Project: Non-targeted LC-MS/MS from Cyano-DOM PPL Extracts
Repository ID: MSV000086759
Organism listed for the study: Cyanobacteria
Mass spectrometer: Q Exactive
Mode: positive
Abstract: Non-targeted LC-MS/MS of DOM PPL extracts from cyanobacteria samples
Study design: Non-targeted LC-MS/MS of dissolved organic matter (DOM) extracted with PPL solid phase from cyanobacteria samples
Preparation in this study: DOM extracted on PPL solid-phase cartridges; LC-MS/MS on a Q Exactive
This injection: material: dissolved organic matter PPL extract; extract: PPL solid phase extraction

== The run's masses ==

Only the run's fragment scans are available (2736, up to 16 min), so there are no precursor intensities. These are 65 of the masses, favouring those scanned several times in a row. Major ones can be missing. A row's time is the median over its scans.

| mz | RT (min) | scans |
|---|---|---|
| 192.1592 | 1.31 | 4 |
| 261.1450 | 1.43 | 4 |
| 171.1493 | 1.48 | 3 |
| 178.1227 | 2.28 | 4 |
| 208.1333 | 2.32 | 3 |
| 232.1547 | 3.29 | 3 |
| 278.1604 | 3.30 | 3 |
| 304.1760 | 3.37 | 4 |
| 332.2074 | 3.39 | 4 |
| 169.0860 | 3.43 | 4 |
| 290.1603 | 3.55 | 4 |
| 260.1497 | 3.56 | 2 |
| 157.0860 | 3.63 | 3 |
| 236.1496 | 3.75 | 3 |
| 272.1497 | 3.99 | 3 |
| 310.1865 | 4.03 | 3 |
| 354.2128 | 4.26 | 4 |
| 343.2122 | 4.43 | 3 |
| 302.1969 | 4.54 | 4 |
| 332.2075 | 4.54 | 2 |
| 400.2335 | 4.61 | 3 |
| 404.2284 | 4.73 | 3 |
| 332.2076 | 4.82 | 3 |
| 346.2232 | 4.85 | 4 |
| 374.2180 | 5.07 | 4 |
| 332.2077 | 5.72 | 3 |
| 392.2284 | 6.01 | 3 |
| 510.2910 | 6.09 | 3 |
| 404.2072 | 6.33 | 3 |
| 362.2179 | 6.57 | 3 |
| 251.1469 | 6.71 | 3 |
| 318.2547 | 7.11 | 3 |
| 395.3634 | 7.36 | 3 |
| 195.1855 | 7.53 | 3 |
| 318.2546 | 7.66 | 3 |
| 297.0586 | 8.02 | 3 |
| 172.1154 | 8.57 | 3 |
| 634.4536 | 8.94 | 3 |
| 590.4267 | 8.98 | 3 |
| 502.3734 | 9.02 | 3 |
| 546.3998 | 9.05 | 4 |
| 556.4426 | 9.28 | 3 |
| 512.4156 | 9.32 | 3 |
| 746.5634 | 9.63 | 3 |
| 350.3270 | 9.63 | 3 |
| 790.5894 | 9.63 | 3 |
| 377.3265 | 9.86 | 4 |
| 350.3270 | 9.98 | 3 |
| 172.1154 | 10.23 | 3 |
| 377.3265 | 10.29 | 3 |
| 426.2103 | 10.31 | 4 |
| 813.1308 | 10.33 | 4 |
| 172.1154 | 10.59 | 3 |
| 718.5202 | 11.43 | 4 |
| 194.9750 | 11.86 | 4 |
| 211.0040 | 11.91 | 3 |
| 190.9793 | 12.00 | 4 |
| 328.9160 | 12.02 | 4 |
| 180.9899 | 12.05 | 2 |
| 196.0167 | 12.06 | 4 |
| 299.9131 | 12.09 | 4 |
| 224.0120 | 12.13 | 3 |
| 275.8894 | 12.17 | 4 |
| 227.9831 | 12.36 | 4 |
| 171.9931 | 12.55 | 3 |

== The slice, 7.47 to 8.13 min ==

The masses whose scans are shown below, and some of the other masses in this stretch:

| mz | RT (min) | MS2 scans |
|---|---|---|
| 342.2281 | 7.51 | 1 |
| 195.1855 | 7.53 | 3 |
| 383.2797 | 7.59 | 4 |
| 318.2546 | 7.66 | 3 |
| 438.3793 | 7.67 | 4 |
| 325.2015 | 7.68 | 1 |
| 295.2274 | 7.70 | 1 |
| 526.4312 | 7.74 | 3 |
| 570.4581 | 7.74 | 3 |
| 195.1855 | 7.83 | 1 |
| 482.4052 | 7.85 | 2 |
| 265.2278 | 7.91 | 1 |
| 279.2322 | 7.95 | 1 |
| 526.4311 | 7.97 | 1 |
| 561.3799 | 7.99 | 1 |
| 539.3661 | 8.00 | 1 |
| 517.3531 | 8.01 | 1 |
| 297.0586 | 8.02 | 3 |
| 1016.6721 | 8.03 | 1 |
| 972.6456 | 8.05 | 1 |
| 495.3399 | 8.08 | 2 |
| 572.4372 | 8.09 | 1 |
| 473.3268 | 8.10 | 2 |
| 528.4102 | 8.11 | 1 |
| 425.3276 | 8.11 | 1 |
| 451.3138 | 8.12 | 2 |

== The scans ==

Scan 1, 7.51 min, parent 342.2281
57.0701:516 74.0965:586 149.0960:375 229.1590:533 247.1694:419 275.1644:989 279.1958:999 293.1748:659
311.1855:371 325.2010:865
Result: Composition C18H32NO5+; not identified further. Confidence 1.00.
Assigned peaks:
  325.2010 C18H29O5+
  311.1855 C17H27O5+
  293.1748 C17H25O4+
  279.1958 C17H27O3+
  275.1644 C17H23O3+
  247.1694 C16H23O2+
  229.1590 C16H21O+
  149.0960 C10H13O+
  57.0701 C4H9+

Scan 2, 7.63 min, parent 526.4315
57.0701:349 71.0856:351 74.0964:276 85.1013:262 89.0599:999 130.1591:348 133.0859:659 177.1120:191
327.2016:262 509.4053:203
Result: Composition C27H60NO8+; not identified further. Confidence 1.00.
Assigned peaks:
  509.4053 C27H57O8+
  327.2016 C14H31O8+
  85.1013 C6H13+
  71.0856 C5H11+
  57.0701 C4H9+

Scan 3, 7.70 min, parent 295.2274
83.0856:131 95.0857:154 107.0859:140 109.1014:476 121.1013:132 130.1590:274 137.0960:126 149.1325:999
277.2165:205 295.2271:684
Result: Composition C18H31O3+; not identified further. Confidence 0.99.
Assigned peaks:
  295.2271 precursor
  277.2165 C18H29O2+
  149.1325 C11H17+
  137.0960 C9H13O+
  121.1013 C9H13+
  109.1014 C8H13+
  107.0859 C8H11+
  95.0857 C7H11+
  83.0856 C6H11+

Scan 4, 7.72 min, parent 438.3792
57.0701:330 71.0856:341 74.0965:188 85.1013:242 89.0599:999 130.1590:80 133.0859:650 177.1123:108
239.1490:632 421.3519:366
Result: C23H52NO6+; most likely C23H48O6 as [M+NH4]+. No structure assigned. Confidence 0.99.
Assigned peaks:
  421.3519 C23H49O6+
  239.1490 C10H23O6+
  85.1013 C6H13+
  71.0856 C5H11+
  57.0701 C4H9+

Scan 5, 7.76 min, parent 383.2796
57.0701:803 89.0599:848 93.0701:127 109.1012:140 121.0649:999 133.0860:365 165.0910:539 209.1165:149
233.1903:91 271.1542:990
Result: Composition C22H39O5+; not identified further. Confidence 1.00.
Assigned peaks:
  271.1542 C14H23O5+
  233.1903 C16H25O+
  209.1165 C12H17O3+
  165.0910 C10H13O2+
  121.0649 C8H9O+
  109.1012 C8H13+
  93.0701 C7H9+
  57.0701 C4H9+

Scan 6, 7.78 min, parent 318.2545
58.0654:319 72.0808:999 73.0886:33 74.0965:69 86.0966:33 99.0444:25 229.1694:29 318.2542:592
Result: Composition C19H32N3O+; not identified further. Confidence 0.97.
Assigned peaks:
  318.2542 precursor
  74.0965 C4H12N+
  72.0808 C4H10N+
  58.0654 C3H8N+

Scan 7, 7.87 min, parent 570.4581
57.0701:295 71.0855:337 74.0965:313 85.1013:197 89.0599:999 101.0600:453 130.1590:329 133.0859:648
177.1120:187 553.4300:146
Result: Composition C29H64NO9+; not identified further. Confidence 1.00. Likely class: Organooxygen compounds.
Assigned peaks:
  553.4300 C29H61O9+
  177.1120 C8H17O4+
  101.0600 C5H9O2+
  89.0599 C4H9O2+
  85.1013 C6H13+
  71.0855 C5H11+
  57.0701 C4H9+

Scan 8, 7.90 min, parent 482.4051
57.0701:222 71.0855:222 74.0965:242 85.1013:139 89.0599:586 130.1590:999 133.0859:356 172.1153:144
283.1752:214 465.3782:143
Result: Composition C25H56NO7+; not identified further. Confidence 0.97.
Assigned peaks:
  465.3782 C25H53O7+
  283.1752 C12H27O7+
  85.1013 C6H13+
  71.0855 C5H11+
  57.0701 C4H9+

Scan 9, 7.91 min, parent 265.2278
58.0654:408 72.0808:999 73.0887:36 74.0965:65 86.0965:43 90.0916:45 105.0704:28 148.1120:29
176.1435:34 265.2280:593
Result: Composition C16H29N2O+; not identified further. Confidence 0.92.
Assigned peaks:
  265.2280 precursor
  90.0916 C4H12NO+
  86.0965 C5H12N+
  74.0965 C4H12N+
  72.0808 C4H10N+
  58.0654 C3H8N+

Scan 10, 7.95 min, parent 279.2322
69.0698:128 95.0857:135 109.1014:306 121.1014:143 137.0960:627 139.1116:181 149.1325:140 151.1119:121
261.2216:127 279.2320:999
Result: Composition C18H31O2+; not identified further. Confidence 0.99.
Assigned peaks:
  279.2320 precursor
  261.2216 C18H29O+
  151.1119 C10H15O+
  149.1325 C11H17+
  139.1116 C9H15O+
  137.0960 C9H13O+
  121.1014 C9H13+
  109.1014 C8H13+
  95.0857 C7H11+
  69.0698 C5H9+

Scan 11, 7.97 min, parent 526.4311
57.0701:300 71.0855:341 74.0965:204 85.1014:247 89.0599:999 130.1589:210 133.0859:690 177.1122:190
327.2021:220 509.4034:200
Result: Composition C27H60NO8+; not identified further. Confidence 1.00. Likely class: Organooxygen compounds.
Assigned peaks:
  509.4034 C27H57O8+
  327.2021 C14H31O8+
  85.1014 C6H13+
  71.0855 C5H11+
  57.0701 C4H9+

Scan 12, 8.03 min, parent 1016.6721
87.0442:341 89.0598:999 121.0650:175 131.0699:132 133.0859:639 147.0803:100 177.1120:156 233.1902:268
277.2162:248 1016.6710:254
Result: C50H98NO19+; most likely C50H94O19 as [M+NH4]+. No structure assigned. Confidence 0.91.
Ranked candidates for C50H94O19 [M+NH4]+:
  CC(C)(C)CC(C)(C)c1ccc(OCCOCCOCCOCCOCCOCCOCCOCCOCCOCCOCCOCCOCCOCCOCCOCCOCCOCCO)cc1, p=0.48
  CCCCCCCCc1ccc(OCCOCCOCCOCCOCCOCCOCCOCCOCCOCCOCCOCCOCCOCCOCCOCCOCCOCCO)cc1, p=0.21
  other, p=0.31
Assigned peaks:
  1016.6710 precursor
  277.2162 C18H29O2+
  233.1902 C16H25O+
  177.1120 C8H17O4+
  147.0803 C10H11O+
  131.0699 C6H11O3+
  121.0650 C8H9O+
  89.0598 C4H9O2+
  87.0442 C4H7O2+

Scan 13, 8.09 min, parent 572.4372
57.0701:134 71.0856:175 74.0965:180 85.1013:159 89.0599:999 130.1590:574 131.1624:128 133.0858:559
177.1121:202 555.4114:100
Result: Composition C28H62NO10+; not identified further. Confidence 1.00.
Assigned peaks:
  555.4114 C28H59O10+
  177.1121 C8H17O4+
  89.0599 C4H9O2+
  85.1013 C6H13+
  71.0856 C5H11+
  57.0701 C4H9+

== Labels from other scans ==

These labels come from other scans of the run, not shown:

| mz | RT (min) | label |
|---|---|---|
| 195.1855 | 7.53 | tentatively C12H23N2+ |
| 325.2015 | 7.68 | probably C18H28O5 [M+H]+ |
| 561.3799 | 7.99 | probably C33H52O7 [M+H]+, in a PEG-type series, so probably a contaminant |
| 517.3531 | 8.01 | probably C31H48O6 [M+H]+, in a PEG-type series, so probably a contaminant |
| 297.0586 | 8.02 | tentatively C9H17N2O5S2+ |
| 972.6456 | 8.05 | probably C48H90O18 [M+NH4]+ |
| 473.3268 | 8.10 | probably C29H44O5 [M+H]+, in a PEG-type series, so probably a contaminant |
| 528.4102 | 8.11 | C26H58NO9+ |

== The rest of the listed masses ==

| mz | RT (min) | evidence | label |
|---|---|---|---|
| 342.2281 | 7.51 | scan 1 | C18H32NO5+ |
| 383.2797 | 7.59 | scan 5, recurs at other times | C22H39O5+ (perhaps background, or a peak's tail) |
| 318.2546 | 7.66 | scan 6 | C19H32N3O+ |
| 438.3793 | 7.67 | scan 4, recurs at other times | probably C23H48O6 [M+NH4]+ (perhaps background, or a peak's tail) |
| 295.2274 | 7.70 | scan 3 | C18H31O3+ |
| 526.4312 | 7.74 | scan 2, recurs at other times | C27H60NO8+ (perhaps background, or a peak's tail) |
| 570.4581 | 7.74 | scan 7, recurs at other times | C29H64NO9+ (perhaps background, or a peak's tail) |
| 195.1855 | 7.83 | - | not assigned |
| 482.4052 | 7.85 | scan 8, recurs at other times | C25H56NO7+ (perhaps background, or a peak's tail) |
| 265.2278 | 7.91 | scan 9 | C16H29N2O+ |
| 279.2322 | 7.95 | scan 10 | C18H31O2+ |
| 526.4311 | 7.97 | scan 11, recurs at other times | C27H60NO8+ (perhaps background, or a peak's tail) |
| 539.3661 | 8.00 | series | probably a PEG-type polymer or detergent, in a series 44.026 Da apart in neutral mass |
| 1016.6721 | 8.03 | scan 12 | probably C50H94O19 [M+NH4]+ |
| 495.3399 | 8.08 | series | probably a PEG-type polymer or detergent, in a series 44.026 Da apart in neutral mass |
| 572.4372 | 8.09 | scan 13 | C28H62NO10+ |
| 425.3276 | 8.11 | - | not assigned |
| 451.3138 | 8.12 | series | probably a PEG-type polymer or detergent, in a series 44.026 Da apart in neutral mass |